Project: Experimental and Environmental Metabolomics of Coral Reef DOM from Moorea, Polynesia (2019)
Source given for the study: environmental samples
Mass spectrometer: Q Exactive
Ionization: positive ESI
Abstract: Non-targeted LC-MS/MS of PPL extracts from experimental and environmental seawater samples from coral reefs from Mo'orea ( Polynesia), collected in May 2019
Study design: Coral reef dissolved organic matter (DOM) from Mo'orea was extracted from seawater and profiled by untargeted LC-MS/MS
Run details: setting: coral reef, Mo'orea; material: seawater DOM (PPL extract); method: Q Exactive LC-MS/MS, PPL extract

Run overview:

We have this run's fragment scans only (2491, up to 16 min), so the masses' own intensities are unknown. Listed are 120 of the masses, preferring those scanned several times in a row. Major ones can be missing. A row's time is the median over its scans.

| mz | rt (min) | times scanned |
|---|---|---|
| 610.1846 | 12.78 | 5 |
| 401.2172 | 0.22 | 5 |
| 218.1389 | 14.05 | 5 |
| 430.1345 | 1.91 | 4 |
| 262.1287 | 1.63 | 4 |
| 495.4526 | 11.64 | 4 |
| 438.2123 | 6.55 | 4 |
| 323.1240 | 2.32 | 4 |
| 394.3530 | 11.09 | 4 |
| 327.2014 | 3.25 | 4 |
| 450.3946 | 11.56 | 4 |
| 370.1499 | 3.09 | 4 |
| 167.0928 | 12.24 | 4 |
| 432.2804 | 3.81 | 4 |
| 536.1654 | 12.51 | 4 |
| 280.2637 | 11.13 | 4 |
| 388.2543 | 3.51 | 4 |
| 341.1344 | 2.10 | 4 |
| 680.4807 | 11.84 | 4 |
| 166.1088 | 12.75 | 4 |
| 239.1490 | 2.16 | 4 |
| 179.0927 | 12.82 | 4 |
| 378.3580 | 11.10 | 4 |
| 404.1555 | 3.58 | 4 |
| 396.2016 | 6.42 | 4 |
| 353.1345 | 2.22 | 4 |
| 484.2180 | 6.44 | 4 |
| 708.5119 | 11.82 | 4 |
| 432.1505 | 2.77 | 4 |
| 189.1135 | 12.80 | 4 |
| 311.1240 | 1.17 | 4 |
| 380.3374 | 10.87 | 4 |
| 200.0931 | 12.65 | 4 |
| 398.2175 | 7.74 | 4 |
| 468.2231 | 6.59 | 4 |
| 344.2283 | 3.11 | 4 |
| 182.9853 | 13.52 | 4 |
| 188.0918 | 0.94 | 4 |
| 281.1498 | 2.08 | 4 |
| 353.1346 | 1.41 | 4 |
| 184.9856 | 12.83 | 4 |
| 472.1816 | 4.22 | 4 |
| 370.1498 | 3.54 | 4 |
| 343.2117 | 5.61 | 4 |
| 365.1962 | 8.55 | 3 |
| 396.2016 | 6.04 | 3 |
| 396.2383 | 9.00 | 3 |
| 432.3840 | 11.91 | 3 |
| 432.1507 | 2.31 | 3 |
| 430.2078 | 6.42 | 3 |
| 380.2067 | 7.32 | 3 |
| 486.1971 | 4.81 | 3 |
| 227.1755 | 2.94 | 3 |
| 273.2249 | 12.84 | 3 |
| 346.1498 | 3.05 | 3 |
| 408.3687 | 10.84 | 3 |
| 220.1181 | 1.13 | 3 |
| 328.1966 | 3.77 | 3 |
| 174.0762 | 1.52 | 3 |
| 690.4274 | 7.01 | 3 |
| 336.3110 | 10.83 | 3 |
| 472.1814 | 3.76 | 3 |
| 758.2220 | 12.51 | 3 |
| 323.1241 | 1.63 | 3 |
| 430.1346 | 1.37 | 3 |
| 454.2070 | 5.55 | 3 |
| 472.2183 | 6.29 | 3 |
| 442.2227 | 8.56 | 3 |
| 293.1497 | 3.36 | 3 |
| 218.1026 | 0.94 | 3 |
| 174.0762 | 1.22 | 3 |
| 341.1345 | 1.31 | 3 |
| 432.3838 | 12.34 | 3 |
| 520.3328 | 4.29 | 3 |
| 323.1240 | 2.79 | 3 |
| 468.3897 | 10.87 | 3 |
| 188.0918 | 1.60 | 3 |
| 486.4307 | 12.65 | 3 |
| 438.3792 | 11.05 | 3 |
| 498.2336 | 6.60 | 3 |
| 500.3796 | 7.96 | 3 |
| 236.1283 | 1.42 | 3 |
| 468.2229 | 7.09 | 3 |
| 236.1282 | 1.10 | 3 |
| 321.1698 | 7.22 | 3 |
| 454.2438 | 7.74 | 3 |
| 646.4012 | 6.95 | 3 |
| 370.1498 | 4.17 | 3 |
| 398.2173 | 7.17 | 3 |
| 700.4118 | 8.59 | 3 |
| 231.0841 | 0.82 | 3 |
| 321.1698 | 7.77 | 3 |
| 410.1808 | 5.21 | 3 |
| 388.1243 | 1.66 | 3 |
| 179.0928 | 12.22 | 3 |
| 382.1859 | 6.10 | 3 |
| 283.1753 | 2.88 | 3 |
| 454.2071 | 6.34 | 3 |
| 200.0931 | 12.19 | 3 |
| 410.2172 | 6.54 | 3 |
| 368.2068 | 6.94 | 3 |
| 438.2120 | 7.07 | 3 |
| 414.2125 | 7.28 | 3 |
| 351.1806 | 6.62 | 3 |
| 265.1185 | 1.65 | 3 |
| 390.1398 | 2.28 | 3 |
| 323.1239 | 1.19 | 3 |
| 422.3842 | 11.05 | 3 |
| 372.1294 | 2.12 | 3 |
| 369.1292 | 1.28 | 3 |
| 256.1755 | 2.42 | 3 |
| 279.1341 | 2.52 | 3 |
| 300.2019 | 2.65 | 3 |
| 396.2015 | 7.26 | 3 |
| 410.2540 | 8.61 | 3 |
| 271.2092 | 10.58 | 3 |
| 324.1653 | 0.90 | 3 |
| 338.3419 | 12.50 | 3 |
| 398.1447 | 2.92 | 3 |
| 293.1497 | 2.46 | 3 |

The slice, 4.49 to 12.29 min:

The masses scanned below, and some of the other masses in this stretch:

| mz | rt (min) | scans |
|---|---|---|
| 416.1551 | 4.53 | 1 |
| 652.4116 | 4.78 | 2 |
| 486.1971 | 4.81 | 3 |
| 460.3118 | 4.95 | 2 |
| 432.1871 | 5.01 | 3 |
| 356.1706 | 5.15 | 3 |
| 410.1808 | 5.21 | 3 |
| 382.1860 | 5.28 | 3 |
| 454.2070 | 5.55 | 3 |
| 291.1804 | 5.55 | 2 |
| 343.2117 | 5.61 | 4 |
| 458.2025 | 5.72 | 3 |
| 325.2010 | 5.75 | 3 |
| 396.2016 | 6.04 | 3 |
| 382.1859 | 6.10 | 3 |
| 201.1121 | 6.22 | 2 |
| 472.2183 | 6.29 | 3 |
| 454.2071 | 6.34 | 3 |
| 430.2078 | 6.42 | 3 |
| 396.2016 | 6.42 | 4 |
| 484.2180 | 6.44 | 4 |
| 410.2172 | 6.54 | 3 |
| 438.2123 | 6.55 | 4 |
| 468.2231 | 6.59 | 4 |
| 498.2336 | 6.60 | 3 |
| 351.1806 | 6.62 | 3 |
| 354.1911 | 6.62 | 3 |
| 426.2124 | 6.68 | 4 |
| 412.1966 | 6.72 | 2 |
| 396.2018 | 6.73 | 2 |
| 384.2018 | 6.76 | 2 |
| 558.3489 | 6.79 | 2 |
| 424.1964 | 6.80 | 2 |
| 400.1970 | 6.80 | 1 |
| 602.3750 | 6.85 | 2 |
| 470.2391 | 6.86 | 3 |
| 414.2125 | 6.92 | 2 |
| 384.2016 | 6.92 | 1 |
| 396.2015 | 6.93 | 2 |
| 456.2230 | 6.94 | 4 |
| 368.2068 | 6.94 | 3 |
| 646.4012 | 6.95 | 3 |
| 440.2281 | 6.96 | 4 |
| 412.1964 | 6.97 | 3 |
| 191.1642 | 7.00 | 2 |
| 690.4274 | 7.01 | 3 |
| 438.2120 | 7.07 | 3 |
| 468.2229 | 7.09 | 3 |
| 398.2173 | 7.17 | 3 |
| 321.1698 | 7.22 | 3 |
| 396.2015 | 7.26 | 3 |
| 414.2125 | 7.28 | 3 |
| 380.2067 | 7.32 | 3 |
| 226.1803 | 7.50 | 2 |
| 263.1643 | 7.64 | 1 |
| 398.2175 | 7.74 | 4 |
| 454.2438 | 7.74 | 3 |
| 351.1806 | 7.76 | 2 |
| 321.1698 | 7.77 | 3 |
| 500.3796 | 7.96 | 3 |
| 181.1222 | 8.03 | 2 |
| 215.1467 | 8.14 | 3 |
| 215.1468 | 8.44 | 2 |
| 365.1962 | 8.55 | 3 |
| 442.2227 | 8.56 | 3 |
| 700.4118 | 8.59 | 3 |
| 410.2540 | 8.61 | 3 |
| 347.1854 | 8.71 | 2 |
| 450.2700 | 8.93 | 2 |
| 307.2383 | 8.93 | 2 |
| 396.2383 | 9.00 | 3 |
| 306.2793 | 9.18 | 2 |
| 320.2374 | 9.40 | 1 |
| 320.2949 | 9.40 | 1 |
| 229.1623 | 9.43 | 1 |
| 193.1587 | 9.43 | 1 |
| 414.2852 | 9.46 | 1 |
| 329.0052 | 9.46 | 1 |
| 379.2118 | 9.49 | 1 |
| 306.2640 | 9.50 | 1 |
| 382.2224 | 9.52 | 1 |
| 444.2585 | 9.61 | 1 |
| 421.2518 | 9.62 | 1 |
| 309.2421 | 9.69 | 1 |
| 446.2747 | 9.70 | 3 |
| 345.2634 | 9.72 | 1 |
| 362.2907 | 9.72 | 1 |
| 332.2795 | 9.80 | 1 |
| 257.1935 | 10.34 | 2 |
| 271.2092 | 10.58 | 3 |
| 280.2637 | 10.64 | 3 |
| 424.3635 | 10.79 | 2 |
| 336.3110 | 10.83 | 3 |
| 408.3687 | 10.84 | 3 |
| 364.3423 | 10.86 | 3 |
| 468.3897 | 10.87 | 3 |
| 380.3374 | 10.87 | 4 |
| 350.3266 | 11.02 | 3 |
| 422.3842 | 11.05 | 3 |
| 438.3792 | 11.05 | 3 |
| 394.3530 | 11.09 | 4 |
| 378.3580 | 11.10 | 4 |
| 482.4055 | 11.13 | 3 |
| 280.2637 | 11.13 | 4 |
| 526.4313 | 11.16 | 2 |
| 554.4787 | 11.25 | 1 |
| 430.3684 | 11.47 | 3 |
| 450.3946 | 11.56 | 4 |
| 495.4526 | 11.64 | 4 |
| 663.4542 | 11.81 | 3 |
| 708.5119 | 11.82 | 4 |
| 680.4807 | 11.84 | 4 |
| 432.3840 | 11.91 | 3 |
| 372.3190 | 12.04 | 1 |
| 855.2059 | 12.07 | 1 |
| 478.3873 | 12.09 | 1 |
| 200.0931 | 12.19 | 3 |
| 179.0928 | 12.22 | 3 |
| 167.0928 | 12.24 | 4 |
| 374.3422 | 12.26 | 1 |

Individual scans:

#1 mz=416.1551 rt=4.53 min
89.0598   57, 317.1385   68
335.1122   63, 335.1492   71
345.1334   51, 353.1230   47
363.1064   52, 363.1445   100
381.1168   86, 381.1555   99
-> C18H26NO10+; most likely C18H22O10 as [M+NH4]+. No structure assigned.
Assigned peaks: 353.1230 C17H21O8+ (loss of CH5NO2); 335.1122 C17H19O7+; 89.0598 C4H9O2+

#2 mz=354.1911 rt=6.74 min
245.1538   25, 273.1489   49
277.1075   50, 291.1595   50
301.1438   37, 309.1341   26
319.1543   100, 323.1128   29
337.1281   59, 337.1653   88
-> C18H28NO6+; most likely C18H24O6 as [M+NH4]+. No structure assigned.
Assigned peaks: 337.1653 C18H25O6+ (loss of NH3); 319.1543 C18H23O5+ (loss of H2O + NH3); 309.1341 C16H21O6+ (loss of C2H7N); 301.1438 C18H21O4+ (loss of 2 H2O + NH3); 291.1595 C17H23O4+ (loss of CH5NO2); 277.1075 C15H17O5+; 273.1489 C17H21O3+; 245.1538 C16H21O2+

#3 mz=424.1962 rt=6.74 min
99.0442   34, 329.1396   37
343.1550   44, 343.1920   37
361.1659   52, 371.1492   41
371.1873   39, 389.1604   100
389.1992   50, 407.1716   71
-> C21H30NO8+; most likely C21H26O8 as [M+NH4]+. No structure assigned.
Assigned peaks: 407.1716 C21H27O8+ (loss of NH3); 389.1604 C21H25O7+ (loss of H2O + NH3); 371.1492 C21H23O6+ (loss of 2 H2O + NH3); 361.1659 C20H25O6+ (loss of CH5NO2); 343.1550 C20H23O5+; 99.0442 C5H7O2+

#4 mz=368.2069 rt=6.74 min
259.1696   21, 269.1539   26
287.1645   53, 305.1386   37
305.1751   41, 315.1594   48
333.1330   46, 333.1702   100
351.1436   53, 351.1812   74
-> C19H30NO6+; most likely C19H26O6 as [M+NH4]+. No structure assigned.
Assigned peaks: 351.1812 C19H27O6+ (loss of NH3); 333.1702 C19H25O5+ (loss of H2O + NH3); 315.1594 C19H23O4+ (loss of 2 H2O + NH3); 305.1751 C18H25O4+ (loss of CH5NO2); 305.1386 C17H21O5+; 287.1645 C18H23O3+; 269.1539 C18H21O2+; 259.1696 C17H23O2+

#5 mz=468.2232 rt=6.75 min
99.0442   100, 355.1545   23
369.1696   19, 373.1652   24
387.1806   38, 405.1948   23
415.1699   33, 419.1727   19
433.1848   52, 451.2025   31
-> C23H34NO9+; most likely C23H30O9 as [M+NH4]+. No structure assigned.
Assigned peaks: 433.1848 C23H29O8+ (loss of H2O + NH3); 387.1806 C22H27O6+; 373.1652 C21H25O6+; 369.1696 C22H25O5+; 355.1545 C21H23O5+; 99.0442 C5H7O2+

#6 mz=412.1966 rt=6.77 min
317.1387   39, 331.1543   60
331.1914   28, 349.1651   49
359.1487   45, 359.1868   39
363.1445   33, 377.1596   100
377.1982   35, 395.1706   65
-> C20H30NO8+; most likely C20H26O8 as [M+NH4]+. No structure assigned.
Assigned peaks: 395.1706 C20H27O8+ (loss of NH3); 377.1596 C20H25O7+ (loss of H2O + NH3); 363.1445 C19H23O7+; 359.1487 C20H23O6+ (loss of 2 H2O + NH3); 349.1651 C19H25O6+ (loss of CH5NO2); 331.1543 C19H23O5+; 317.1387 C18H21O5+

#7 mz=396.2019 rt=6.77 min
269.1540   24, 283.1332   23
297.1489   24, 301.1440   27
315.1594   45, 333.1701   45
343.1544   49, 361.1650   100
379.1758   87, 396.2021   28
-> C20H30NO7+; most likely C20H26O7 as [M+NH4]+. No structure assigned.
Assigned peaks: 396.2021 C20H30NO7+ precursor; 379.1758 C20H27O7+ (loss of NH3); 361.1650 C20H25O6+ (loss of H2O + NH3); 343.1544 C20H23O5+ (loss of 2 H2O + NH3); 333.1701 C19H25O5+ (loss of CH5NO2); 315.1594 C19H23O4+; 301.1440 C18H21O4+; 297.1489 C19H21O3+; 283.1332 C18H19O3+; 269.1540 C18H21O2+

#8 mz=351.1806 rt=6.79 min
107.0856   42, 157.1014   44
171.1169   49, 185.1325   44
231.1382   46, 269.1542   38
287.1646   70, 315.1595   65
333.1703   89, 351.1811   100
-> Composition C19H27O6+; not identified further.
Assigned peaks: 351.1811 C19H27O6+ precursor; 333.1703 C19H25O5+ (loss of H2O); 315.1595 C19H23O4+ (loss of 2 H2O); 287.1646 C18H23O3+ (loss of CH2O2 + H2O); 269.1542 C18H21O2+; 231.1382 C15H19O2+; 185.1325 C14H17+; 171.1169 C13H15+; 157.1014 C12H13+; 107.0856 C8H11+

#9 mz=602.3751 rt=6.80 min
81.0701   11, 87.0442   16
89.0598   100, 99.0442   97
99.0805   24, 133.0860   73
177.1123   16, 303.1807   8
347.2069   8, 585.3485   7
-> C27H56NO13+; most likely C27H52O13 as [M+NH4]+. No structure assigned.
Assigned peaks: 585.3485 C27H53O13+ (loss of NH3); 303.1807 C15H27O6+; 177.1123 C8H17O4+; 133.0860 C6H13O3+; 99.0805 C6H11O+; 99.0442 C5H7O2+; 89.0598 C4H9O2+; 87.0442 C4H7O2+; 81.0701 C6H9+

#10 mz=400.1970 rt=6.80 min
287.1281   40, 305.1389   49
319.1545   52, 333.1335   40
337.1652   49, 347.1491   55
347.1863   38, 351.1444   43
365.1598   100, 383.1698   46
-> C19H30NO8+; most likely C19H26O8 as [M+NH4]+. No structure assigned.
Assigned peaks: 383.1698 C19H27O8+ (loss of NH3); 365.1598 C19H25O7+ (loss of H2O + NH3); 351.1444 C18H23O7+; 347.1491 C19H23O6+ (loss of 2 H2O + NH3); 337.1652 C18H25O6+ (loss of CH5NO2); 333.1335 C18H21O6+; 319.1545 C18H23O5+; 305.1389 C17H21O5+; 287.1281 C17H19O4+

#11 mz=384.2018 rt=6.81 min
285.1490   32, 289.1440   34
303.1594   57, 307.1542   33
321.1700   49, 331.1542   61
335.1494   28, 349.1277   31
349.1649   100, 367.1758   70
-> C19H30NO7+; most likely C19H26O7 as [M+NH4]+. No structure assigned.
Assigned peaks: 367.1758 C19H27O7+ (loss of NH3); 349.1649 C19H25O6+ (loss of H2O + NH3); 335.1494 C18H23O6+; 331.1542 C19H23O5+ (loss of 2 H2O + NH3); 321.1700 C18H25O5+ (loss of CH5NO2); 307.1542 C17H23O5+ (loss of C2H7NO2); 303.1594 C18H23O4+; 289.1440 C17H21O4+; 285.1490 C18H21O3+

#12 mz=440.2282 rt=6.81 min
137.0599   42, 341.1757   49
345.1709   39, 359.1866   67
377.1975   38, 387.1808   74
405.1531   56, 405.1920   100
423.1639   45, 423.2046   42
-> C22H34NO8+; most likely C22H30O8 as [M+NH4]+. No structure assigned.
Assigned peaks: 405.1920 C22H29O7+ (loss of H2O + NH3); 387.1808 C22H27O6+ (loss of 2 H2O + NH3); 359.1866 C21H27O5+; 345.1709 C20H25O5+; 341.1757 C21H25O4+; 137.0599 C8H9O2+

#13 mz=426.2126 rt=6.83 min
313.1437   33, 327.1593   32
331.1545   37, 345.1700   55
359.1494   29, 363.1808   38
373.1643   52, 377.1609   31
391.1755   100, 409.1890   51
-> C21H32NO8+; most likely C21H28O8 as [M+NH4]+. No structure assigned.
Assigned peaks: 391.1755 C21H27O7+ (loss of H2O + NH3); 373.1643 C21H25O6+ (loss of 2 H2O + NH3); 363.1808 C20H27O6+ (loss of CH5NO2); 359.1494 C20H23O6+; 345.1700 C20H25O5+; 331.1545 C19H23O5+; 327.1593 C20H23O4+; 313.1437 C19H21O4+

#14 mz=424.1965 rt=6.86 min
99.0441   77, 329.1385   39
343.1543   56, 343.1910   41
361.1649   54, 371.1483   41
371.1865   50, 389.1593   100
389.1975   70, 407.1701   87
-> C21H30NO8+; most likely C21H26O8 as [M+NH4]+. No structure assigned.
Assigned peaks: 407.1701 C21H27O8+ (loss of NH3); 389.1593 C21H25O7+ (loss of H2O + NH3); 371.1483 C21H23O6+ (loss of 2 H2O + NH3); 361.1649 C20H25O6+ (loss of CH5NO2); 343.1543 C20H23O5+; 329.1385 C19H21O5+; 99.0441 C5H7O2+

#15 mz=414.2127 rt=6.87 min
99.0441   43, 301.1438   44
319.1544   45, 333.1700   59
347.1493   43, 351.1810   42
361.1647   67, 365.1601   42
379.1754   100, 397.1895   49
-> C20H32NO8+; most likely C20H28O8 as [M+NH4]+. No structure assigned.
Assigned peaks: 379.1754 C20H27O7+ (loss of H2O + NH3); 365.1601 C19H25O7+; 361.1647 C20H25O6+ (loss of 2 H2O + NH3); 351.1810 C19H27O6+ (loss of CH5NO2); 347.1493 C19H23O6+; 333.1700 C19H25O5+; 319.1544 C18H23O5+; 301.1438 C18H21O4+; 99.0441 C5H7O2+

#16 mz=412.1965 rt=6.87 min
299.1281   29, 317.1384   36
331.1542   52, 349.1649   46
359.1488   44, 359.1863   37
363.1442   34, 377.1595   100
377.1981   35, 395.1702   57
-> C20H30NO8+; most likely C20H26O8 as [M+NH4]+. No structure assigned.
Assigned peaks: 395.1702 C20H27O8+ (loss of NH3); 377.1595 C20H25O7+ (loss of H2O + NH3); 363.1442 C19H23O7+; 359.1488 C20H23O6+ (loss of 2 H2O + NH3); 349.1649 C19H25O6+ (loss of CH5NO2); 331.1542 C19H23O5+; 317.1384 C18H21O5+; 299.1281 C18H19O4+

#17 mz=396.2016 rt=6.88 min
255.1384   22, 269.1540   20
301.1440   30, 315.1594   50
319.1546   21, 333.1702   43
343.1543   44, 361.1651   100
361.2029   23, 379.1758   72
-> C20H30NO7+; most likely C20H26O7 as [M+NH4]+. No structure assigned.
Assigned peaks: 379.1758 C20H27O7+ (loss of NH3); 361.1651 C20H25O6+ (loss of H2O + NH3); 343.1543 C20H23O5+ (loss of 2 H2O + NH3); 333.1702 C19H25O5+ (loss of CH5NO2); 319.1546 C18H23O5+ (loss of C2H7NO2); 315.1594 C19H23O4+; 301.1440 C18H21O4+; 269.1540 C18H21O2+; 255.1384 C17H19O2+

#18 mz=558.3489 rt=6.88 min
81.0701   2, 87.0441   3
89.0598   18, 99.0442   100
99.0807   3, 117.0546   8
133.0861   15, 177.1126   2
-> C25H52NO12+; most likely C25H48O12 as [M+NH4]+. No structure assigned. Class: Carboxylic acids and derivatives.
Assigned peaks: 133.0861 C6H13O3+; 117.0546 C5H9O3+; 99.0442 C5H7O2+; 89.0598 C4H9O2+

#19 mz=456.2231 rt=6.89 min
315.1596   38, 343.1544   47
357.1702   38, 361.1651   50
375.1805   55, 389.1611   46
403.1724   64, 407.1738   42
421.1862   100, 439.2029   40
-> C22H34NO9+; most likely C22H30O9 as [M+NH4]+. No structure assigned.
Assigned peaks: 421.1862 C22H29O8+ (loss of H2O + NH3); 375.1805 C21H27O6+; 361.1651 C20H25O6+; 357.1702 C21H25O5+; 343.1544 C20H23O5+; 315.1596 C19H23O4+

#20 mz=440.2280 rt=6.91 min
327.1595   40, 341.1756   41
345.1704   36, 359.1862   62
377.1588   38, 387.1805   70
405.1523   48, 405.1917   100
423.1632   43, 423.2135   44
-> C22H34NO8+; most likely C22H30O8 as [M+NH4]+. No structure assigned.
Assigned peaks: 405.1917 C22H29O7+ (loss of H2O + NH3); 387.1805 C22H27O6+ (loss of 2 H2O + NH3); 377.1588 C20H25O7+; 359.1862 C21H27O5+; 345.1704 C20H25O5+; 341.1756 C21H25O4+; 327.1595 C20H23O4+

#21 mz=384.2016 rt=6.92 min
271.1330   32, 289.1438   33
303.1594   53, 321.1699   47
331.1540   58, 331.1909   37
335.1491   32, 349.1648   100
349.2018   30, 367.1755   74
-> C19H30NO7+; most likely C19H26O7 as [M+NH4]+. No structure assigned.
Assigned peaks: 367.1755 C19H27O7+ (loss of NH3); 349.1648 C19H25O6+ (loss of H2O + NH3); 335.1491 C18H23O6+; 331.1540 C19H23O5+ (loss of 2 H2O + NH3); 321.1699 C18H25O5+ (loss of CH5NO2); 303.1594 C18H23O4+; 289.1438 C17H21O4+; 271.1330 C17H19O3+

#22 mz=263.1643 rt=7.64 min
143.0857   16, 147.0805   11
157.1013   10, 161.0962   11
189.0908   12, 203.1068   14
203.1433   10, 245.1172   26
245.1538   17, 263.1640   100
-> Composition C16H23O3+; not identified further.
Assigned peaks: 263.1640 C16H23O3+ precursor; 245.1538 C16H21O2+ (loss of H2O); 203.1433 C14H19O+ (loss of C2H4O2); 203.1068 C13H15O2+ (loss of C3H8O); 189.0908 C12H13O2+ (loss of C4H10O); 161.0962 C11H13O+; 157.1013 C12H13+; 147.0805 C10H11O+; 143.0857 C11H11+

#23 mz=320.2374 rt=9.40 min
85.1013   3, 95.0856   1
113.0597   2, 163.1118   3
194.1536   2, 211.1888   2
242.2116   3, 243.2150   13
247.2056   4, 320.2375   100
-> By mass alone: 113.0597 C6H9O2+, 95.0856 C7H11+, 85.1013 C6H13+.

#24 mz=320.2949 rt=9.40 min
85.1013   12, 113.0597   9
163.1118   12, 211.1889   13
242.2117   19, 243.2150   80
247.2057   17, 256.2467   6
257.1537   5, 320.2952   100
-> Composition C21H38NO+; not identified further. A better scan would help confirm this.

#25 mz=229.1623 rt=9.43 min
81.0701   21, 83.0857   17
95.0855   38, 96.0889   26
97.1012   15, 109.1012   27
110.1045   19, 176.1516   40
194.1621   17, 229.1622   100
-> Best ion formula, uncertain: C13H25OS+.

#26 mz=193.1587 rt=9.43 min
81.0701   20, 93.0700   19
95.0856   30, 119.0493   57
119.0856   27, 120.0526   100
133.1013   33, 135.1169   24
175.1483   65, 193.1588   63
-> Composition C13H21O+; not identified further. Possibly formed in the source.
Assigned peaks: 193.1588 C13H21O+ precursor; 175.1483 C13H19+ (loss of H2O); 135.1169 C10H15+ (loss of C3H6O); 133.1013 C10H13+ (loss of C3H8O); 119.0856 C9H11+ (loss of C4H10O); 95.0856 C7H11+ (loss of C6H10O); 93.0700 C7H9+; 81.0701 C6H9+

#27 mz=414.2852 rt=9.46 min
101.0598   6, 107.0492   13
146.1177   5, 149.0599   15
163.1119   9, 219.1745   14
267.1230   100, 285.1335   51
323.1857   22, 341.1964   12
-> Composition C22H40NO6+; not identified further. Some main peaks are unassigned, so the spectrum may be mixed.

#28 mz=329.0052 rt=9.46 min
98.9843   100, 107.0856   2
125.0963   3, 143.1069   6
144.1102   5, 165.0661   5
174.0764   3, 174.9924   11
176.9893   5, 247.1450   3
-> Best ion formula, uncertain: C9H19Cl3O4P+. The selected precursor is its M+2 isotope peak.

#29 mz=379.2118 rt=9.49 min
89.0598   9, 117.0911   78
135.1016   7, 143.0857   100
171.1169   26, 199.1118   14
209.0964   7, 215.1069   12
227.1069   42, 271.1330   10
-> C21H31O6+; most likely C21H30O6 as [M+H]+. No structure assigned.
Assigned peaks: 215.1069 C14H15O2+; 199.1118 C14H15O+; 171.1169 C13H15+; 143.0857 C11H11+; 135.1016 C6H15O3+; 117.0911 C6H13O2+

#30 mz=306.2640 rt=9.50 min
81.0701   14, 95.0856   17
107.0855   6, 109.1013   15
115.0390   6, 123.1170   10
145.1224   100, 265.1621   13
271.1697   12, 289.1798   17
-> Best ion formula, uncertain: C16H36NO4+.
Assigned peaks: 145.1224 C8H17O2+; 123.1170 C9H15+; 115.0390 C5H7O3+; 109.1013 C8H13+; 107.0855 C8H11+; 95.0856 C7H11+; 81.0701 C6H9+

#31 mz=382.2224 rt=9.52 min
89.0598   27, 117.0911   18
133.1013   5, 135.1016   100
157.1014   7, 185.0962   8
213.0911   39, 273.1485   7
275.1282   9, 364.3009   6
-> C20H32NO6+; most likely C20H28O6 as [M+NH4]+. No structure assigned.
Assigned peaks: 273.1485 C17H21O3+; 185.0962 C13H13O+; 157.1014 C12H13+; 135.1016 C6H15O3+; 133.1013 C10H13+; 117.0911 C6H13O2+; 89.0598 C4H9O2+

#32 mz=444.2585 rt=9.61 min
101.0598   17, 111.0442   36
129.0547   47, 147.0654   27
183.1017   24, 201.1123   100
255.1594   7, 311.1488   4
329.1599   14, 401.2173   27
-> Best ion formula, uncertain: C20H39NNaO8+. This ion alone may not settle the call.
Assigned peaks: 255.1594 C14H23O4+; 201.1123 C10H17O4+; 183.1017 C10H15O3+; 147.0654 C6H11O4+; 129.0547 C6H9O3+; 111.0442 C6H7O2+; 101.0598 C5H9O2+

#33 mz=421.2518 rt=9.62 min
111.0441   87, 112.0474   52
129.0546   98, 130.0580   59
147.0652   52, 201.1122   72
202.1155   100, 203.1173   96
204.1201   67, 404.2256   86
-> Probably not a sample metabolite as such: magnesium adduct ion, MgC18H39NO8+.

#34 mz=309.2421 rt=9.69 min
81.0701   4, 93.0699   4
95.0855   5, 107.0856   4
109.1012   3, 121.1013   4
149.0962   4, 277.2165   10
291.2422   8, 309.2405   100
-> Mass differences fit CH4O to 277.2165. By mass alone: 149.0962 C10H13O+, 121.1013 C9H13+, 109.1012 C8H13+, 107.0856 C8H11+, 95.0855 C7H11+, 93.0699 C7H9+, 81.0701 C6H9+.

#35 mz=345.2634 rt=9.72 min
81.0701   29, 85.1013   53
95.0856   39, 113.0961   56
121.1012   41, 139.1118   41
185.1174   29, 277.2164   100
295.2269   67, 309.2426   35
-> Tentatively the lipid FA 18:1;O3 methyl ester (C19H36O5, [M+H]+).
Assigned peaks: 309.2426 C19H33O3+ (loss of 2 H2O); 295.2269 C18H31O3+; 277.2164 C18H29O2+; 185.1174 C10H17O3+; 139.1118 C9H15O+; 121.1012 C9H13+; 113.0961 C7H13O+; 95.0856 C7H11+; 85.1013 C6H13+; 81.0701 C6H9+

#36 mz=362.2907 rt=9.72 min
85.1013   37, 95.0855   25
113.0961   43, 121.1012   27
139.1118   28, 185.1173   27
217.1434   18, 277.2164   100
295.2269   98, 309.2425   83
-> Appears at about the same time as scan 35, and together they fit one molecule, C19H36O5, as [M+H]+ there and [M+NH4]+ here. Without that clue: Candidate ion formulas, none certain: C19H40NO5+ 0.67. If C19H40NO5+: assigned ions: 309.2425 C19H33O3+, 295.2269 C18H31O3+, 277.2164 C18H29O2+, 217.1434 C11H21O4+, 185.1173 C10H17O3+, 139.1118 C9H15O+, 121.1012 C9H13+, 113.0961 C7H13O+, 95.0855 C7H11+, 85.1013 C6H13+.

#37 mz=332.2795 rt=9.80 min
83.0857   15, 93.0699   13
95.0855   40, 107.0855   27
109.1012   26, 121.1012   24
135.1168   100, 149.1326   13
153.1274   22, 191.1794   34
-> C18H38NO4+; most likely C18H34O4 as [M+NH4]+. No structure assigned.
Structure candidates for C18H34O4 [M+NH4]+, most likely first: CC(C)CC(C)(C#CC(C)(CC(C)C)OCCO)OCCO: 29%; something else: 71%
Assigned peaks: 153.1274 C10H17O+; 149.1326 C11H17+; 135.1168 C10H15+; 121.1012 C9H13+; 109.1012 C8H13+; 107.0855 C8H11+; 95.0855 C7H11+; 93.0699 C7H9+; 83.0857 C6H11+

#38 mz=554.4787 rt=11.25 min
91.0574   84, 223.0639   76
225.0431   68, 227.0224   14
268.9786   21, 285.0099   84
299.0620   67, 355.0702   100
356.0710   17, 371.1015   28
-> Likely siloxane background ion.

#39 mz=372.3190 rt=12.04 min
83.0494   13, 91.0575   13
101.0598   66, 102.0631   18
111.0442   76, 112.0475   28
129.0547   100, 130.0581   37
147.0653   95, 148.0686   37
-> By mass alone: 147.0653 C6H11O4+, 129.0547 C6H9O3+, 111.0442 C6H7O2+, 101.0598 C5H9O2+, 83.0494 C5H7O+.

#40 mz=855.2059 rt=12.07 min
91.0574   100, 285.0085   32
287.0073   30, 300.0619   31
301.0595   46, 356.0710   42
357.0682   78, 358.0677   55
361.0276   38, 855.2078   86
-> Not annotated.

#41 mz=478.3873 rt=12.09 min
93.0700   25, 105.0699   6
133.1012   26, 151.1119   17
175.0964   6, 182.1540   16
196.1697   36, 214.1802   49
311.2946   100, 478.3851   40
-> Best ion formula, uncertain: C27H53NNaO4+. This ion alone may not settle the call.
Assigned peaks: 478.3851 C27H53NNaO4+ precursor; 311.2946 C20H39O2+; 214.1802 C12H24NO2+; 196.1697 C12H22NO+; 182.1540 C11H20NO+; 175.0964 C8H15O4+; 151.1119 C10H15O+; 133.1012 C10H13+; 105.0699 C8H9+; 93.0700 C7H9+

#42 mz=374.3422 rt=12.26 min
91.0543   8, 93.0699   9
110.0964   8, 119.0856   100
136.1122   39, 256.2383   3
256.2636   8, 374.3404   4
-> C25H44NO+; most likely C25H43NO as [M+H]+. No structure assigned.
Assigned peaks: 374.3404 C25H44NO+ precursor; 256.2636 C16H34NO+; 136.1122 C9H14N+; 119.0856 C9H11+; 110.0964 C7H12N+; 93.0699 C7H9+; 91.0543 C7H7+

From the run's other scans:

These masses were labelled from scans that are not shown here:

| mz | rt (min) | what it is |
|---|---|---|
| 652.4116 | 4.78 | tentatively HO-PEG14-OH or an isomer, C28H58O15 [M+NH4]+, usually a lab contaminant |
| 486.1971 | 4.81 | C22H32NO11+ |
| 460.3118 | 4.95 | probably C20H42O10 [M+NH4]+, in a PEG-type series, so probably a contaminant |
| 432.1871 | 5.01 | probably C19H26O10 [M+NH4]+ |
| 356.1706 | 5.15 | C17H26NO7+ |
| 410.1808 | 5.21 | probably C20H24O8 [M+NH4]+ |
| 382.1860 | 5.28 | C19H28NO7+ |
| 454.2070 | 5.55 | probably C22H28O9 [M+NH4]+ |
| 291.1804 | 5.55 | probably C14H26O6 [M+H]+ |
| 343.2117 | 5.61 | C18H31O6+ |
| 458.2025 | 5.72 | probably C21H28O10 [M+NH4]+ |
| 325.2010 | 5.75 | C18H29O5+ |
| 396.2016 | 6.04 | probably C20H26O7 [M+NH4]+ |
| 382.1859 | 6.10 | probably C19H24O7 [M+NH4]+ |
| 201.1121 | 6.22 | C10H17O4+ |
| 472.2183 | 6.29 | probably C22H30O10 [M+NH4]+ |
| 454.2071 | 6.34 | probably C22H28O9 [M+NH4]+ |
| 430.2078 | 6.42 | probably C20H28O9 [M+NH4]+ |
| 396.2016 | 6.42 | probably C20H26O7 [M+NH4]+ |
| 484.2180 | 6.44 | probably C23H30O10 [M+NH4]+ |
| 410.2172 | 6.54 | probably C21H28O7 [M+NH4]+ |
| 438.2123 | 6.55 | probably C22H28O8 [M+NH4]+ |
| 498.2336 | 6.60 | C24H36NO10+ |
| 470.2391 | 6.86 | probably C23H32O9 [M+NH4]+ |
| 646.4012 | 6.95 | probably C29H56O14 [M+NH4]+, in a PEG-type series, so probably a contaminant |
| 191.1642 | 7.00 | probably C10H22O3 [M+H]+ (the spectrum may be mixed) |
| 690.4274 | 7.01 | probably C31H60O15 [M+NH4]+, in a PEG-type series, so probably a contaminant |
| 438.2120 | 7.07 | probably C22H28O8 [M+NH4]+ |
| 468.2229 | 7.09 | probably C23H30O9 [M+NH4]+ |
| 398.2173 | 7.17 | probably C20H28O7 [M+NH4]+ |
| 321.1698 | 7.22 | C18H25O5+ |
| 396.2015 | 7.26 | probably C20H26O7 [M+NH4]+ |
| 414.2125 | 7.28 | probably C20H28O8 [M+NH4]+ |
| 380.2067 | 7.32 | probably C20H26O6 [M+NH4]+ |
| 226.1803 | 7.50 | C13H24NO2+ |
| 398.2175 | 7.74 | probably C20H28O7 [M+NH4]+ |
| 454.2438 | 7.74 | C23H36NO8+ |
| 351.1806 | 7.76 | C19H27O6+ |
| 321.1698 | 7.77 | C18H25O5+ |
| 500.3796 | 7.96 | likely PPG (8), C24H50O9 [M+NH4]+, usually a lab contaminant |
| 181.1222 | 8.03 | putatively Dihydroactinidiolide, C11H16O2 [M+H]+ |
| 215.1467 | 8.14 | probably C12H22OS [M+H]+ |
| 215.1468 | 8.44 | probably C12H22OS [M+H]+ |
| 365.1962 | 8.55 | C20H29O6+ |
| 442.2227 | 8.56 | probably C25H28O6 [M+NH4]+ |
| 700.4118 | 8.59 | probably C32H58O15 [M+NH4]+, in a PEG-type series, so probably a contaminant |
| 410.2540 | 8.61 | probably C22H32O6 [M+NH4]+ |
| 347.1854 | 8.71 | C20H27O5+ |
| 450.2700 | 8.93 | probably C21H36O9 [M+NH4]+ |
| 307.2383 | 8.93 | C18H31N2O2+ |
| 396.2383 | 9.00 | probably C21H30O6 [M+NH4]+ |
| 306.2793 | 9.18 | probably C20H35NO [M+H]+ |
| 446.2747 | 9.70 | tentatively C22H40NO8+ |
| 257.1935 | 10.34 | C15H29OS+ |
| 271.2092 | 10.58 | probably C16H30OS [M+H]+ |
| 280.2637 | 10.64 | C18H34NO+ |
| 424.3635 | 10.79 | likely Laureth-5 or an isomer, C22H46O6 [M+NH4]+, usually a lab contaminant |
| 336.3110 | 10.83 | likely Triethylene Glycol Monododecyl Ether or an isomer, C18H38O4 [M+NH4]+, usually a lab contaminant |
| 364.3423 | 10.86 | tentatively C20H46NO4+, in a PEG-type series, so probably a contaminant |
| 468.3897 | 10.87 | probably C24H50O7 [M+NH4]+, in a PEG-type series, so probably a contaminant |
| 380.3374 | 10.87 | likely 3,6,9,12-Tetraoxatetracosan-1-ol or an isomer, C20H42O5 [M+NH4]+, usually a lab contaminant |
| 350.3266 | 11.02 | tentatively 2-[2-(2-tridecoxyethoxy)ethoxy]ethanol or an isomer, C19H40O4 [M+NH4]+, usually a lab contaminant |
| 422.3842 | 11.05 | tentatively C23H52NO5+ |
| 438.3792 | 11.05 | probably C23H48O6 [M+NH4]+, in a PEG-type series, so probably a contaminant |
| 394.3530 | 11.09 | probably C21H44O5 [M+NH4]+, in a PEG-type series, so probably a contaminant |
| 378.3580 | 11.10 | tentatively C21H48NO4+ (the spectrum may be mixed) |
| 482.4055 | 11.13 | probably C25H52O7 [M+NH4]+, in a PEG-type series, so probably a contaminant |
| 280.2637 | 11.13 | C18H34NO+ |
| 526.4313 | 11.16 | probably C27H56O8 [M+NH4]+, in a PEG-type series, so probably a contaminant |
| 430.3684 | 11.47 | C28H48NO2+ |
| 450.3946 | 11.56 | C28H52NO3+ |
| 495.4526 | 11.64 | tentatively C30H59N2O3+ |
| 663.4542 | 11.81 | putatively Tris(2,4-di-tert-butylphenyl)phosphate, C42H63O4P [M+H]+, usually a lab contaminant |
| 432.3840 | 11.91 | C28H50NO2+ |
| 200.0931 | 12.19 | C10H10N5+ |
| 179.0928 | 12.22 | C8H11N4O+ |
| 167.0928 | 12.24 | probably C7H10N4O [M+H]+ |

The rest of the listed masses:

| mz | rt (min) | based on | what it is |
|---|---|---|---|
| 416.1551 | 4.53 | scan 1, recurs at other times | probably C18H22O10 [M+NH4]+ (perhaps background, or a peak's tail) |
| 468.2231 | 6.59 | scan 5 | probably C23H30O9 [M+NH4]+ |
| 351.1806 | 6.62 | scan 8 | C19H27O6+ |
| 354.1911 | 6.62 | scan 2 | probably C18H24O6 [M+NH4]+ |
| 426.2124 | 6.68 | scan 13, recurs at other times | probably C21H28O8 [M+NH4]+ (perhaps background, or a peak's tail) |
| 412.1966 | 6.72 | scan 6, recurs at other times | probably C20H26O8 [M+NH4]+ (perhaps background, or a peak's tail) |
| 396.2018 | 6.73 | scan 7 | probably C20H26O7 [M+NH4]+ |
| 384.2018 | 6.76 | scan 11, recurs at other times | probably C19H26O7 [M+NH4]+ (perhaps background, or a peak's tail) |
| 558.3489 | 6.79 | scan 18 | probably C25H48O12 [M+NH4]+, in a PEG-type series, so probably a contaminant |
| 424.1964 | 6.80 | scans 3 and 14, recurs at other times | probably C21H26O8 [M+NH4]+ (perhaps background, or a peak's tail) |
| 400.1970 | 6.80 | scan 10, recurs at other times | probably C19H26O8 [M+NH4]+ (perhaps background, or a peak's tail) |
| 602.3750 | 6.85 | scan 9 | probably C27H52O13 [M+NH4]+, in a PEG-type series, so probably a contaminant |
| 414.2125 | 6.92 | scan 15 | probably C20H28O8 [M+NH4]+ |
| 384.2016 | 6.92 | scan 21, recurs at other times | probably C19H26O7 [M+NH4]+ (perhaps background, or a peak's tail) |
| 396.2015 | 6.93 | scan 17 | probably C20H26O7 [M+NH4]+ |
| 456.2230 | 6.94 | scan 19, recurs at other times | probably C22H30O9 [M+NH4]+ (perhaps background, or a peak's tail) |
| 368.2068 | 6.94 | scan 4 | probably C19H26O6 [M+NH4]+ |
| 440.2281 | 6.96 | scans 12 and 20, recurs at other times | probably C22H30O8 [M+NH4]+ (perhaps background, or a peak's tail) |
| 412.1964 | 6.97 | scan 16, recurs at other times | probably C20H26O8 [M+NH4]+ (perhaps background, or a peak's tail) |
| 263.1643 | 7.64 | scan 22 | C16H23O3+ |
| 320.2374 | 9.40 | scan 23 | unknown |
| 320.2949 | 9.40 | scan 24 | probably C21H38NO+ |
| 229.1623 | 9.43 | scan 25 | tentatively C13H25OS+ |
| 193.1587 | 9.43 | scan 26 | C13H21O+ |
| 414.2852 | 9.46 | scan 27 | probably C22H40NO6+ (the spectrum may be mixed) |
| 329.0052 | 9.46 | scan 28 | perhaps an isotope peak of C9H19Cl3O4P+ |
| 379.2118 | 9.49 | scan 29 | probably C21H30O6 [M+H]+ |
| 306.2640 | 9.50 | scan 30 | tentatively C16H36NO4+ |
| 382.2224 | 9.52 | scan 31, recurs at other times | probably C20H28O6 [M+NH4]+ (perhaps background, or a peak's tail) |
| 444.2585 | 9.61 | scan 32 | tentatively C20H39NNaO8+ |
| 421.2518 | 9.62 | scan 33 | probably a magnesium adduct ion |
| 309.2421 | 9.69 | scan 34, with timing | probably [M+H-2H2O]+ of the molecule that gives 345.2634 (tentatively FA 18:1;O3 methyl ester) |
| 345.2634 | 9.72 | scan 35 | tentatively FA 18:1;O3 methyl ester, C19H36O5 [M+H]+ |
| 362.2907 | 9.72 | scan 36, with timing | probably [M+NH4]+ of the molecule that gives 345.2634 (tentatively FA 18:1;O3 methyl ester) |
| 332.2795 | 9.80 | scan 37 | probably C18H34O4 [M+NH4]+ |
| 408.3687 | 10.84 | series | likely a PEG-type polymer or detergent, one of a series with steps of C2H4O |
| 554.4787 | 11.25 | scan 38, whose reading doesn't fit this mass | unknown |
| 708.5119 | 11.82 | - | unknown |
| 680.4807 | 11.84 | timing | probably [M+NH4]+ of the molecule that gives 663.4542 (putatively Tris(2,4-di-tert-butylphenyl)phosphate), usually a lab contaminant |
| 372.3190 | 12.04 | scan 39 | unknown |
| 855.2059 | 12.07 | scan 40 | unknown |
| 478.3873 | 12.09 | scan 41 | tentatively C27H53NNaO4+ |
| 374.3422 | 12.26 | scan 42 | probably C25H43NO [M+H]+ |

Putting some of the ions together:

- At 9.72 min, 3 masses probably come from one molecule, tentatively FA 18:1;O3 methyl ester (C19H36O5): 345.2634 [M+H]+, 362.2907 [M+NH4]+ and 309.2421 [M+H-2H2O]+.
- At 11.81 min, 2 masses probably come from one molecule, putatively Tris(2,4-di-tert-butylphenyl)phosphate (C42H63O4P), usually a lab contaminant: 663.4542 [M+H]+ and 680.4807 [M+NH4]+.